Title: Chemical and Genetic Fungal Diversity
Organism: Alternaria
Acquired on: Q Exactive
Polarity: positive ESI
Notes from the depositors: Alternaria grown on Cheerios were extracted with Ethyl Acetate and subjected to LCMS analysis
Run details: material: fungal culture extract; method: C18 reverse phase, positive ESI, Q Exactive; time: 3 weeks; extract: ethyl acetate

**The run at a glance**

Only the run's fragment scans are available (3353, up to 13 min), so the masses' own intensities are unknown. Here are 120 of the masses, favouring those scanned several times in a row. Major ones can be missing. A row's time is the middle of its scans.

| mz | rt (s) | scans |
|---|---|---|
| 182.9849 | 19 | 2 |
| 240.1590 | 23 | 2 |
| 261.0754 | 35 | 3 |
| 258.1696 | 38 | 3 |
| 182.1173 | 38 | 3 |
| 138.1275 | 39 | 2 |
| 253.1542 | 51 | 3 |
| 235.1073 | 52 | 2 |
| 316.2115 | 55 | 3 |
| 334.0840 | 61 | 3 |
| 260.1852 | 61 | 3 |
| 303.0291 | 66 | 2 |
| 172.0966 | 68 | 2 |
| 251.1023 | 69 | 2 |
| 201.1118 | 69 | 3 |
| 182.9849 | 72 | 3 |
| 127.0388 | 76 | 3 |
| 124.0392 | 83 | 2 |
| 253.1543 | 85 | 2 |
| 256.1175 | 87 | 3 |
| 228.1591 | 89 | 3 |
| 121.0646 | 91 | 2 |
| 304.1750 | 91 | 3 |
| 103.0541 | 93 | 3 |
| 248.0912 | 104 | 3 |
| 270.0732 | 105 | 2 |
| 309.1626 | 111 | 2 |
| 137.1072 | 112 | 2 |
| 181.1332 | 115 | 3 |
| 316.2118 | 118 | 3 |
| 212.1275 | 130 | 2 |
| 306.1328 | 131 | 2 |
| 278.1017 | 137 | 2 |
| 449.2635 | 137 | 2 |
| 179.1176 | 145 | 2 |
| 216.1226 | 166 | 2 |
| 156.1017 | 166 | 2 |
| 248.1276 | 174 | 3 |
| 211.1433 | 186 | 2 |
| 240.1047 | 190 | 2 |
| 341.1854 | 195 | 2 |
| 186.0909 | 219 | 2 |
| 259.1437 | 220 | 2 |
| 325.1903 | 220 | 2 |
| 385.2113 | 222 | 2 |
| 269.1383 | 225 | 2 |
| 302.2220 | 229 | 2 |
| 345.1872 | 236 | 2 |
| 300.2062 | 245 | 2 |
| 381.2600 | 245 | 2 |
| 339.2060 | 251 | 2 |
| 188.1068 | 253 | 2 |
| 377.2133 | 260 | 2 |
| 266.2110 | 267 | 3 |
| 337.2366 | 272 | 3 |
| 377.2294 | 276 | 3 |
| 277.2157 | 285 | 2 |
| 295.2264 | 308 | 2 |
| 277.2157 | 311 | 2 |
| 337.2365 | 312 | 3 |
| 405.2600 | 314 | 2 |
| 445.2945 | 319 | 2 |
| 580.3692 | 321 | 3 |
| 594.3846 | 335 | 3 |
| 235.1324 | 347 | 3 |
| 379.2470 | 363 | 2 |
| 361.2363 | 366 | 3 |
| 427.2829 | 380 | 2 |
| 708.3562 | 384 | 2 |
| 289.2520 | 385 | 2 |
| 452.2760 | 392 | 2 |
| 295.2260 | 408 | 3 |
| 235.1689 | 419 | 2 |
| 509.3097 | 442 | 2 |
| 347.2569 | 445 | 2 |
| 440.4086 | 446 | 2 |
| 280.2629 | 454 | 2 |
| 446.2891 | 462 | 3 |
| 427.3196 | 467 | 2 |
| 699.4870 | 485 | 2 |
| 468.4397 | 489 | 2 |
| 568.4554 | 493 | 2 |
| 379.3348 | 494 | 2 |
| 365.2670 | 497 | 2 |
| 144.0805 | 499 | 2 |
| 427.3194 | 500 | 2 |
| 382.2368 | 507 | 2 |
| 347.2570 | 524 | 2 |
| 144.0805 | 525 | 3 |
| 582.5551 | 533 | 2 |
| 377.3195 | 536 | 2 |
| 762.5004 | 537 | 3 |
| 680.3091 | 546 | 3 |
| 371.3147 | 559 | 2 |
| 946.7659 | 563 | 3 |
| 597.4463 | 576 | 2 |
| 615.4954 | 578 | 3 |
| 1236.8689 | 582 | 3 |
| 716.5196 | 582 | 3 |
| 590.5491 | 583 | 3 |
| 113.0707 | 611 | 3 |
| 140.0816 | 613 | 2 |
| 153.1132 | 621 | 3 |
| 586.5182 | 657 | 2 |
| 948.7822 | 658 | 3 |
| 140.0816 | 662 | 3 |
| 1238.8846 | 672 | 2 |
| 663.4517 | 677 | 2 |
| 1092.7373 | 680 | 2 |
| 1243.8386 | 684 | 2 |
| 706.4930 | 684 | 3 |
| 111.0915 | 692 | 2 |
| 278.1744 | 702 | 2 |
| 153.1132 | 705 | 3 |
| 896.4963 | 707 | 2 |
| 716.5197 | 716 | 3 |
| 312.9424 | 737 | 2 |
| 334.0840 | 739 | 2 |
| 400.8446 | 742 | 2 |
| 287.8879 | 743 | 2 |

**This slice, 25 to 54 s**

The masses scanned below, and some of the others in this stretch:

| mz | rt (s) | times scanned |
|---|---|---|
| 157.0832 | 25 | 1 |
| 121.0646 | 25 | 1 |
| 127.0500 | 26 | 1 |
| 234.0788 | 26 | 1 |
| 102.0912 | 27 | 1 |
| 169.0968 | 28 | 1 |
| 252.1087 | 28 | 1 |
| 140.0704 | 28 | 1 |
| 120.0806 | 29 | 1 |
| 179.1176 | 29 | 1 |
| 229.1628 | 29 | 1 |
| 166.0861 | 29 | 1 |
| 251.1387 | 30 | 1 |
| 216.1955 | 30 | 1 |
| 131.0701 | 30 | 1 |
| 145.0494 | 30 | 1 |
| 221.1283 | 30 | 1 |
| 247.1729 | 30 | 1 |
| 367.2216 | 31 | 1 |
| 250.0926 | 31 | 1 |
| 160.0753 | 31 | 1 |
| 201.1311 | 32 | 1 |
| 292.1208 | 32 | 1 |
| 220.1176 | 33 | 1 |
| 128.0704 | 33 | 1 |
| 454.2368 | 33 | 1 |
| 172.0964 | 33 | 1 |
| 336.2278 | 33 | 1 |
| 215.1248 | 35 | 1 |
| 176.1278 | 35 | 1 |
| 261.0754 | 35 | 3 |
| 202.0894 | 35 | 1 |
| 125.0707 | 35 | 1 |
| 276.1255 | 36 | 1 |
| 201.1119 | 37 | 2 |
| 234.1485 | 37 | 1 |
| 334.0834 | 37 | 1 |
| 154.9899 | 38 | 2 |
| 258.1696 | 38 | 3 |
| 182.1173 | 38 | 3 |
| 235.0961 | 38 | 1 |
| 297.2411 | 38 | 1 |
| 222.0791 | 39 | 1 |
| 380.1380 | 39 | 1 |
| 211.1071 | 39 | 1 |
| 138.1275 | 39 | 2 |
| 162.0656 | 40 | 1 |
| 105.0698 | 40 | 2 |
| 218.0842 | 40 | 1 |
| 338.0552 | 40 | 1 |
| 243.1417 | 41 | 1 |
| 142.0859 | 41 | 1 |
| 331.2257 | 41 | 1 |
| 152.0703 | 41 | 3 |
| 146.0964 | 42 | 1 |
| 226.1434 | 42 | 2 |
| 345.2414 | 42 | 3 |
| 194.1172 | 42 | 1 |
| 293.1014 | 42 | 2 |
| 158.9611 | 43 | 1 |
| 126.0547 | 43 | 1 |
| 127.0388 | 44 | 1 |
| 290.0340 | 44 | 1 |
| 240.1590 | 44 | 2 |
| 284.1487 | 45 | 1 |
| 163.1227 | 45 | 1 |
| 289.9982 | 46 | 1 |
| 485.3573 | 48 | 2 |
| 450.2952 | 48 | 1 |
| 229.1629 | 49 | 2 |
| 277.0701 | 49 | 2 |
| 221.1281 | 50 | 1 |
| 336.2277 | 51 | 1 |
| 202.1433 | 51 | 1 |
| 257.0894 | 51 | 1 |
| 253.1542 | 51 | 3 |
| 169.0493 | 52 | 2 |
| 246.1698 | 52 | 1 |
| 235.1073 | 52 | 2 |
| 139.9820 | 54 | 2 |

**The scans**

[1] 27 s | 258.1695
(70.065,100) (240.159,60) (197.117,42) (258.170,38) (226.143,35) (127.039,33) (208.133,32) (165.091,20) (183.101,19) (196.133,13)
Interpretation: Composition C13H24NO4+; not identified further.
Fragment ions:
258.170 C13H24NO4+ (precursor)
240.159 C13H22NO3+ (H2O lost)
226.143 C12H20NO3+ (CH4O lost)
208.133 C12H18NO2+
197.117 C11H17O3+ (C2H7NO lost)
196.133 C11H18NO2+ (C2H6O2 lost)
183.101 C10H15O3+ (C3H9NO lost)
165.091 C10H13O2+
127.039 C6H7O3+
70.065 C4H8N+

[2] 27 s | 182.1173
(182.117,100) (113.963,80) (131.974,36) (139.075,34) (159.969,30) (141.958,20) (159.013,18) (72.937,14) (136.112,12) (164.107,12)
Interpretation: C10H16NO2+; most likely C10H15NO2 as [M+H]+. No structure assigned. Some main peaks are unassigned, so the spectrum may be mixed.

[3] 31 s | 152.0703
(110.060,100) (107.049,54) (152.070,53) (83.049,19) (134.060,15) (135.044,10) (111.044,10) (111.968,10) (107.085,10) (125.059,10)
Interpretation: Composition C8H10NO2+; not identified further.
Fragment ions:
152.070 C8H10NO2+ (precursor)
135.044 C8H7O2+ (NH3 lost)
134.060 C8H8NO+ (H2O lost)
125.059 C7H9O2+ (HCN lost)
111.044 C6H7O2+ (C2H3N lost)
110.060 C6H8NO+ (C2H2O lost)
107.049 C7H7O+ (CH3NO lost)
83.049 C5H7O+ (C3H3NO lost)

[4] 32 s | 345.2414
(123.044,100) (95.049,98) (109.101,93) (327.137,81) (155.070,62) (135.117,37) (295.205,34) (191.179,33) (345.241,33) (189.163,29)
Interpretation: Composition C22H33O3+; not identified further. Likely class: Prenol lipids.
Fragment ions:
345.241 C22H33O3+ (precursor)
295.205 C21H27O+
191.179 C14H23+
189.163 C14H21+
155.070 C8H11O3+
135.117 C10H15+
123.044 C7H7O2+
109.101 C8H13+
95.049 C6H7O+

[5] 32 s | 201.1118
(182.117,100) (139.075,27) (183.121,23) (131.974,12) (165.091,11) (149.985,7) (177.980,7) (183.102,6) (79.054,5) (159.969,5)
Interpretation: C10H17O4+; most likely C10H16O4 as [M+H]+. No structure assigned. Some main peaks are unassigned, so the spectrum may be mixed.

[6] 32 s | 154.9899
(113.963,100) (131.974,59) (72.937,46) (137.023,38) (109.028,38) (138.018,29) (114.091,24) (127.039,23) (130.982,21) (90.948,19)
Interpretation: Probably not a sample metabolite as such: iron adduct ion, FeC4H7N2O+.

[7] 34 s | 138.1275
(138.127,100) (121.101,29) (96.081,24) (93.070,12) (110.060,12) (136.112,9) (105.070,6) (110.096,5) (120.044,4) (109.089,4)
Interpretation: Composition C9H16N+; not identified further.
Fragment ions:
138.127 C9H16N+ (precursor)
121.101 C9H13+ (NH3 lost)
110.096 C7H12N+ (C2H4 lost)
96.081 C6H10N+ (C3H6 lost)
93.070 C7H9+ (C2H7N lost)

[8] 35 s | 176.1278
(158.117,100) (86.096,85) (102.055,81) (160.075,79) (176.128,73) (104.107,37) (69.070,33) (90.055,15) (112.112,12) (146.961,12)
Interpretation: C8H18NO3+; most likely C8H17NO3 as [M+H]+. No structure assigned.
Fragment ions:
176.128 C8H18NO3+ (precursor)
158.117 C8H16NO2+ (H2O lost)
112.112 C7H14N+ (CH2O2 + H2O lost)
104.107 C5H14NO+ (C3H4O2 lost)
102.055 C4H8NO2+ (C4H10O lost)
90.055 C3H8NO2+ (C5H10O lost)
86.096 C5H12N+ (C3H6O3 lost)
69.070 C5H9+

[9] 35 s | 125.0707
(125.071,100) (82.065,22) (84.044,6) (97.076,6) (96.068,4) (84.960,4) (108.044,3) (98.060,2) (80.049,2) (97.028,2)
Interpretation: Composition C6H9N2O+; not identified further.
Fragment ions:
125.071 C6H9N2O+ (precursor)
108.044 C6H6NO+ (NH3 lost)
98.060 C5H8NO+ (HCN lost)
97.076 C5H9N2+ (CO lost)
84.044 C4H6NO+ (C2H3N lost)
82.065 C5H8N+ (HNCO lost)
80.049 C5H6N+ (CH3NO lost)

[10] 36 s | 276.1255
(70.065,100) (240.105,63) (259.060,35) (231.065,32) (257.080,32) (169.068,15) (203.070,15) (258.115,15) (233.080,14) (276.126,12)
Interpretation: Precursor loses H2O to 258.115, 2 H2O to 240.105. Small ions: 70.065 C4H8N+. Formula: undetermined. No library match.

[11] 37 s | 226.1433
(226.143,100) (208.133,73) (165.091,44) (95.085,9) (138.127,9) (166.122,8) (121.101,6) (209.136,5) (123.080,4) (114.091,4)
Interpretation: Composition C12H20NO3+; not identified further.
Fragment ions:
226.143 C12H20NO3+ (precursor)
208.133 C12H18NO2+ (H2O lost)
166.122 C10H16NO+ (C2H4O2 lost)
165.091 C10H13O2+ (C2H7NO lost)
138.127 C9H16N+ (C3H4O3 lost)
123.080 C8H11O+
121.101 C9H13+
114.091 C6H12NO+
95.085 C7H11+

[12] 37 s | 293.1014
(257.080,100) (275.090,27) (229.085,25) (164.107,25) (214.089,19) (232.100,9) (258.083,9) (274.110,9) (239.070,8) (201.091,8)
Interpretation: [M+H]+ of C15H16O6. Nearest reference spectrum Altenuene, COc1cc(O)c2c(c1)C1=CC(O)C(O)CC1(C)OC2=O; the fit is partial, so an isomer is as likely. (Organoheterocyclic compounds / Benzopyrans).
Fragment ions:
275.090 C15H15O5+ (H2O lost)
257.080 C15H13O4+ (2 H2O lost)
239.070 C15H11O3+ (3 H2O lost)
229.085 C14H13O3+ (CH2O2 + H2O lost)
201.091 C13H13O2+ (C2H4O4 lost)

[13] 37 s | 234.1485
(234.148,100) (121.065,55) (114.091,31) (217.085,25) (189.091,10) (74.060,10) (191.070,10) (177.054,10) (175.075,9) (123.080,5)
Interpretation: Composition C14H20NO2+; not identified further.
Fragment ions:
234.148 C14H20NO2+ (precursor)
189.091 C12H13O2+ (C2H7N lost)
175.075 C11H11O2+ (C3H9N lost)
123.080 C8H11O+
121.065 C8H9O+
114.091 C6H12NO+
74.060 C3H8NO+

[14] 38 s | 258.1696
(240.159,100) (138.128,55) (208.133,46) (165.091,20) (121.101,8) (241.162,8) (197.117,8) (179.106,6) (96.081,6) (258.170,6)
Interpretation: Composition C13H24NO4+; not identified further.
Fragment ions:
258.170 C13H24NO4+ (precursor)
240.159 C13H22NO3+ (H2O lost)
208.133 C12H18NO2+
197.117 C11H17O3+ (C2H7NO lost)
179.106 C11H15O2+
165.091 C10H13O2+
138.128 C9H16N+
121.101 C9H13+
96.081 C6H10N+

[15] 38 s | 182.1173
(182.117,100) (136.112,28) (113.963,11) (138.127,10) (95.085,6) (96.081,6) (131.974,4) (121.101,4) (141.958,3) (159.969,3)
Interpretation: C10H16NO2+; most likely C10H15NO2 as [M+H]+. No structure assigned.
Fragment ions:
182.117 C10H16NO2+ (precursor)
138.127 C9H16N+ (CO2 lost)
136.112 C9H14N+ (CH2O2 lost)
121.101 C9H13+ (CH3NO2 lost)
96.081 C6H10N+ (C4H6O2 lost)
95.085 C7H11+ (C3H5NO2 lost)

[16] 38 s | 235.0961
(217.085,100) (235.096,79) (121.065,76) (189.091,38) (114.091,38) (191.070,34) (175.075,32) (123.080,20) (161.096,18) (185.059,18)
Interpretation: C13H15O4+; most likely C13H14O4 as [M+H]+. No structure assigned.
Fragment ions:
235.096 C13H15O4+ (precursor)
217.085 C13H13O3+ (H2O lost)
191.070 C11H11O3+ (C2H4O lost)
189.091 C12H13O2+ (CH2O2 lost)
185.059 C12H9O2+
175.075 C11H11O2+ (C2H4O2 lost)
161.096 C11H13O+ (C2H2O3 lost)
123.080 C8H11O+
121.065 C8H9O+

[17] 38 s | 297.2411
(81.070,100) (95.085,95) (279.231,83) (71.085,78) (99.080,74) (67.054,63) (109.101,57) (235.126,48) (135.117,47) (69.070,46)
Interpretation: Composition C18H33O3+; not identified further.
Fragment ions:
279.231 C18H31O2+ (H2O lost)
135.117 C10H15+
109.101 C8H13+
99.080 C6H11O+
95.085 C7H11+
81.070 C6H9+
71.085 C5H11+
69.070 C5H9+
67.054 C5H7+

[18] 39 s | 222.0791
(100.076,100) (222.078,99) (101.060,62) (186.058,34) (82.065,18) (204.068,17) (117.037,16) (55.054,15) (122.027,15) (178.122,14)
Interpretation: C8H16NO4S+; most likely C8H15NO4S as [M+H]+. No structure assigned. Likely class: Carboxylic acids and derivatives.
Fragment ions:
222.078 C8H16NO4S+ (precursor)
204.068 C8H14NO3S+ (H2O lost)
186.058 C8H12NO2S+ (2 H2O lost)
122.027 C3H8NO2S+
117.037 C5H9OS+
101.060 C5H9O2+
100.076 C5H10NO+
82.065 C5H8N+
55.054 C4H7+
Possible structures for C8H15NO4S [M+H]+ (probability):
5-[[(1R)-1-carboxy-2-sulfanylethyl]amino]pentanoic acid, O=C(O)CCCCNC(CS)C(=O)O, p=0.15
not listed, p=0.85

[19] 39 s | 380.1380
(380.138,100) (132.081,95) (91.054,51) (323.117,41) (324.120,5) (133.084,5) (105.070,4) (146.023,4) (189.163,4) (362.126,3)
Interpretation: Formula C24H17N3O2, ion [M+H]+. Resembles Benzomalvin B (CN1C(=O)c2ccccc2-n2c(nc3ccccc3c2=O)C1=Cc1ccccc1) but not peak for peak; possibly an isomer. Compound class: Organoheterocyclic compounds > Pyrimidodiazepines.
Fragment ions:
380.138 C24H18N3O2+ (precursor)
323.117 C22H15N2O+ (C2H3NO lost)
132.081 C9H10N+
105.070 C8H9+
91.054 C7H7+

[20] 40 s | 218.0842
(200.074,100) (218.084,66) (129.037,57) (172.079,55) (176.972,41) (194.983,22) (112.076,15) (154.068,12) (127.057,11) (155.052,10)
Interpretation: C9H16NO3S+; most likely C9H15NO3S as [M+H]+. No structure assigned.
Fragment ions:
218.084 C9H16NO3S+ (precursor)
200.074 C9H14NO2S+ (H2O lost)
172.079 C8H14NOS+ (CH2O2 lost)
155.052 C8H11OS+ (CH5NO2 lost)
154.068 C8H12NS+ (CH2O2 + H2O lost)
129.037 C6H9OS+ (C3H7NO2 lost)
127.057 C7H11S+ (C2H5NO3 lost)
112.076 C6H10NO+

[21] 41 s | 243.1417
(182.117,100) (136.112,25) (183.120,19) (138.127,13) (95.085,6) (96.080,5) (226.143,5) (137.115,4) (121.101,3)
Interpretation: Small ions: 95.085 C7H11+. Formula: undetermined. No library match.

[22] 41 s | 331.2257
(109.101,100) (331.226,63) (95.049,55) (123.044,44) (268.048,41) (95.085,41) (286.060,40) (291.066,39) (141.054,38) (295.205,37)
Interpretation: Composition C21H31O3+; not identified further. Likely class: Prenol lipids.
Fragment ions:
331.226 C21H31O3+ (precursor)
295.205 C21H27O+ (2 H2O lost)
141.054 C7H9O3+
123.044 C7H7O2+
109.101 C8H13+
95.085 C7H11+
95.049 C6H7O+

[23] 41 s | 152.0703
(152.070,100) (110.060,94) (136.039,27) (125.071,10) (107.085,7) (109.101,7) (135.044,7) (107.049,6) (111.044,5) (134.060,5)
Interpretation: Composition C8H10NO2+; not identified further.
Fragment ions:
152.070 C8H10NO2+ (precursor)
136.039 C7H6NO2+ (CH4 lost)
135.044 C8H7O2+ (NH3 lost)
134.060 C8H8NO+ (H2O lost)
111.044 C6H7O2+ (C2H3N lost)
110.060 C6H8NO+ (C2H2O lost)
107.049 C7H7O+ (CH3NO lost)

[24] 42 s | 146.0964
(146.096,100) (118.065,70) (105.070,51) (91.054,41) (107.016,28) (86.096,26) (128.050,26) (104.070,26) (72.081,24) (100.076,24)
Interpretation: Ion formula probably C10H12N+.

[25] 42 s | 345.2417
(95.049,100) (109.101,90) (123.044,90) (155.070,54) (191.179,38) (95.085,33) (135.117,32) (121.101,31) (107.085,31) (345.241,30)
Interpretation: Composition C22H33O3+; not identified further. Likely class: Prenol lipids.
Fragment ions:
345.241 C22H33O3+ (precursor)
191.179 C14H23+
155.070 C8H11O3+
135.117 C10H15+
123.044 C7H7O2+
121.101 C9H13+
109.101 C8H13+
107.085 C8H11+
95.085 C7H11+
95.049 C6H7O+

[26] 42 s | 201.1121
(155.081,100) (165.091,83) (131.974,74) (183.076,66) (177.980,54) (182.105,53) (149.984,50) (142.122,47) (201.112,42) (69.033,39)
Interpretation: C10H17O4+; most likely C10H16O4 as [M+H]+. No structure assigned. Some main peaks are unassigned, so the spectrum may be mixed.

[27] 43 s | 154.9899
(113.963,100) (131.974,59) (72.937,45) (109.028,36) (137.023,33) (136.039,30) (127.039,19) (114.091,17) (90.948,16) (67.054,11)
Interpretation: Probably not a sample metabolite as such: iron adduct ion, FeC4H7N2O+.

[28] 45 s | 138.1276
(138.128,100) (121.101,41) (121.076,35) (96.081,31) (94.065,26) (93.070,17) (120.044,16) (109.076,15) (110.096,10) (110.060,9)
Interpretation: Composition C9H16N+; not identified further.
Fragment ions:
138.128 C9H16N+ (precursor)
121.101 C9H13+ (NH3 lost)
110.096 C7H12N+ (C2H4 lost)
96.081 C6H10N+ (C3H6 lost)
94.065 C6H8N+ (C3H8 lost)
93.070 C7H9+ (C2H7N lost)

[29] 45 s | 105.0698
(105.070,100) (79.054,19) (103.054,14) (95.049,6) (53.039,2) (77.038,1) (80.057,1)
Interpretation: Composition C8H9+; not identified further.
Fragment ions:
105.070 C8H9+ (precursor)
79.054 C6H7+ (C2H2 lost)
53.039 C4H5+ (C4H4 lost)

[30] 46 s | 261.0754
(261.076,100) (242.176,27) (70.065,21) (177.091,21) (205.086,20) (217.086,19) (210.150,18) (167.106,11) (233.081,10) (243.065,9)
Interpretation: Precursor loses H2O to 243.065, CO to 233.081, CO2 to 217.086. Small ions: 70.065 C4H8N+. Formula: undetermined. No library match.

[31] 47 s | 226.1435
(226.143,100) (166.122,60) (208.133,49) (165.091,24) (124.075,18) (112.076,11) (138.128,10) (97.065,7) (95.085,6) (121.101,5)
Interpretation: Composition C12H20NO3+; not identified further.
Fragment ions:
226.143 C12H20NO3+ (precursor)
208.133 C12H18NO2+ (H2O lost)
166.122 C10H16NO+ (C2H4O2 lost)
165.091 C10H13O2+ (C2H7NO lost)
138.128 C9H16N+ (C3H4O3 lost)
124.075 C7H10NO+
121.101 C9H13+
112.076 C6H10NO+
97.065 C6H9O+
95.085 C7H11+

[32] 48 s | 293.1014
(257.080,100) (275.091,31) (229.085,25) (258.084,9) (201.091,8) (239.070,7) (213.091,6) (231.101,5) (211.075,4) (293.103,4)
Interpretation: Level 2: Altenuene | C15H16O6 | [M+H]+ | COc1cc(O)c2c(c1)C1=CC(O)C(O)CC1(C)OC2=O. (Organoheterocyclic compounds / Benzopyrans).
Fragment ions:
293.103 C15H17O6+ (precursor)
275.091 C15H15O5+ (H2O lost)
257.080 C15H13O4+ (2 H2O lost)
239.070 C15H11O3+ (3 H2O lost)
231.101 C14H15O3+ (CH2O3 lost)
229.085 C14H13O3+ (CH2O2 + H2O lost)
213.091 C14H13O2+ (CH4O4 lost)
211.075 C14H11O2+
201.091 C13H13O2+ (C2H4O4 lost)

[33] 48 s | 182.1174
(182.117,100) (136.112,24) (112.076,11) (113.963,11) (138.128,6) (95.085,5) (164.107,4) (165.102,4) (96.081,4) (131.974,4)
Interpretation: C10H16NO2+; most likely C10H15NO2 as [M+H]+. No structure assigned.
Fragment ions:
182.117 C10H16NO2+ (precursor)
164.107 C10H14NO+ (H2O lost)
138.128 C9H16N+ (CO2 lost)
136.112 C9H14N+ (CH2O2 lost)
112.076 C6H10NO+ (C4H6O lost)
96.081 C6H10N+ (C4H6O2 lost)
95.085 C7H11+ (C3H5NO2 lost)

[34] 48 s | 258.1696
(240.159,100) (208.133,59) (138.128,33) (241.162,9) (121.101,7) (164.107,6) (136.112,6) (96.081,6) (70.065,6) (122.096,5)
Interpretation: Composition C13H24NO4+; not identified further.
Fragment ions:
240.159 C13H22NO3+ (H2O lost)
208.133 C12H18NO2+
164.107 C10H14NO+
138.128 C9H16N+
136.112 C9H14N+
122.096 C8H12N+
121.101 C9H13+
96.081 C6H10N+
70.065 C4H8N+

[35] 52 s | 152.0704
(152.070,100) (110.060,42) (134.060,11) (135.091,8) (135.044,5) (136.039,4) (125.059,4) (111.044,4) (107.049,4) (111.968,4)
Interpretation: Composition C8H10NO2+; not identified further.
Fragment ions:
152.070 C8H10NO2+ (precursor)
136.039 C7H6NO2+ (CH4 lost)
135.044 C8H7O2+ (NH3 lost)
134.060 C8H8NO+ (H2O lost)
125.059 C7H9O2+ (HCN lost)
111.044 C6H7O2+ (C2H3N lost)
110.060 C6H8NO+ (C2H2O lost)
107.049 C7H7O+ (CH3NO lost)

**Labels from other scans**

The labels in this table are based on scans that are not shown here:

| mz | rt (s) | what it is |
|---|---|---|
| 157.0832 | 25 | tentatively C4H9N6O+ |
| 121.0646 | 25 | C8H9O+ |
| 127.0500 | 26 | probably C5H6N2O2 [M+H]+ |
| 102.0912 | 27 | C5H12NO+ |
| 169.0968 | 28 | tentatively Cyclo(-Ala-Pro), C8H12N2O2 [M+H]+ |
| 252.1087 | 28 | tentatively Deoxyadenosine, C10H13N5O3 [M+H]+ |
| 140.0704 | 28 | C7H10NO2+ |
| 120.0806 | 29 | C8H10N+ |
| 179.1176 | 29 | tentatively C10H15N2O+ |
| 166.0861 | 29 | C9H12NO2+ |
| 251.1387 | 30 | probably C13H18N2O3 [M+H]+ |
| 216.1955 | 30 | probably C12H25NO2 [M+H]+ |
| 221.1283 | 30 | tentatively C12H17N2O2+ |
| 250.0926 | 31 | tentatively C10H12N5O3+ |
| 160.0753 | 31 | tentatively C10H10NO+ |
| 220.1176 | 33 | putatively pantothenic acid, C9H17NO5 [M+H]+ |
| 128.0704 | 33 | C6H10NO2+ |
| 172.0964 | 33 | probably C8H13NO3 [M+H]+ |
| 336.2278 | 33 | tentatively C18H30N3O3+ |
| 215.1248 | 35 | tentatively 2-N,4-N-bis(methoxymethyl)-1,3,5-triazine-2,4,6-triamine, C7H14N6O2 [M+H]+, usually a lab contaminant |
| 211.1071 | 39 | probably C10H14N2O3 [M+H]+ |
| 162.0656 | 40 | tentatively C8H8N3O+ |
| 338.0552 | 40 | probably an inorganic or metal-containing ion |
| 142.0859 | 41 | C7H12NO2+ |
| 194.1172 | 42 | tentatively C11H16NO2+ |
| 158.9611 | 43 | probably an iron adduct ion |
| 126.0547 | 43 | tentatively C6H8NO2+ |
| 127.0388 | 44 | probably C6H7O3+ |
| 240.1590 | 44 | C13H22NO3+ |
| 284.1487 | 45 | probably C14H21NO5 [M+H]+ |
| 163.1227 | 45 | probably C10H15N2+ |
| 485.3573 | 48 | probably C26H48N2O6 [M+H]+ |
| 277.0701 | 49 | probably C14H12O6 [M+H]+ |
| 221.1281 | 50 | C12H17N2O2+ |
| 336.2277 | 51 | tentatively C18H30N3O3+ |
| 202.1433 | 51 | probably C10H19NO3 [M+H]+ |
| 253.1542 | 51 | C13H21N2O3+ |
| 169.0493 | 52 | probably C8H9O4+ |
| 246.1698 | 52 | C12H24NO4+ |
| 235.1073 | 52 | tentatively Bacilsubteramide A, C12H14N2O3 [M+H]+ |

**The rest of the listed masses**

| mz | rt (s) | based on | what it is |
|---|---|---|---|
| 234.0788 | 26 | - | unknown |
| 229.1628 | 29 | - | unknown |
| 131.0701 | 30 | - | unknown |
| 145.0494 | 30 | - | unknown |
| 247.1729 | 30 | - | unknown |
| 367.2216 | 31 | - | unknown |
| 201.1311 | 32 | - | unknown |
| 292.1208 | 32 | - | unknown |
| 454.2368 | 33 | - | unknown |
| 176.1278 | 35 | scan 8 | probably C8H17NO3 [M+H]+ |
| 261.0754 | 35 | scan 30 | unknown |
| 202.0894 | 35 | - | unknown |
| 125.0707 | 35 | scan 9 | C6H9N2O+ |
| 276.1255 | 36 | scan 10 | unknown |
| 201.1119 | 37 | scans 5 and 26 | probably C10H16O4 [M+H]+ (the spectrum may be mixed) |
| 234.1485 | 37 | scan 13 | C14H20NO2+ |
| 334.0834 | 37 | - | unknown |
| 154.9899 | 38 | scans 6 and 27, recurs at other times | probably an iron adduct ion (perhaps background, or a peak's tail) |
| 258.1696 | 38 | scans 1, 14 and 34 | C13H24NO4+ |
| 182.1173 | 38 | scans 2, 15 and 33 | probably C10H15NO2 [M+H]+ (the spectrum may be mixed) |
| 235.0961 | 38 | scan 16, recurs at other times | probably C13H14O4 [M+H]+ (perhaps background, or a peak's tail) |
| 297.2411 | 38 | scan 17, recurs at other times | C18H33O3+ (perhaps background, or a peak's tail) |
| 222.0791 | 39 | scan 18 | probably C8H15NO4S [M+H]+ |
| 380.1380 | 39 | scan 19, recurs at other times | tentatively Benzomalvin B or an isomer, C24H17N3O2 [M+H]+ (perhaps background, or a peak's tail) |
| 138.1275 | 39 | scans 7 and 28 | C9H16N+ |
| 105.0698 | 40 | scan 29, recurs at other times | C8H9+ (perhaps background, or a peak's tail) |
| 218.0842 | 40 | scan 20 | probably C9H15NO3S [M+H]+ |
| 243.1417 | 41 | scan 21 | unknown |
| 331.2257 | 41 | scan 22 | C21H31O3+ |
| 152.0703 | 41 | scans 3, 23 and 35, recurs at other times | C8H10NO2+ (perhaps background, or a peak's tail) |
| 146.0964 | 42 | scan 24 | tentatively C10H12N+ |
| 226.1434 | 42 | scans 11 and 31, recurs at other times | C12H20NO3+ (perhaps background, or a peak's tail) |
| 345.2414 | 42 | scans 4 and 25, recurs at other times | C22H33O3+ (perhaps background, or a peak's tail) |
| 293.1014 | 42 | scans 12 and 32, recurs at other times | putatively Altenuene, C15H16O6 [M+H]+ (perhaps background, or a peak's tail) |
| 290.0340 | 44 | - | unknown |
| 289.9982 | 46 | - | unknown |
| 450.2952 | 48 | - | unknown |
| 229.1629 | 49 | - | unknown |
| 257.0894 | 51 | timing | probably [M+Na]+ of the molecule that gives 235.1073 (tentatively Bacilsubteramide A) |
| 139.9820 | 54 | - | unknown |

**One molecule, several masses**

- At 52 s, 2 masses probably come from one molecule, tentatively Bacilsubteramide A (C12H14N2O3): 235.1073 [M+H]+ and 257.0894 [M+Na]+.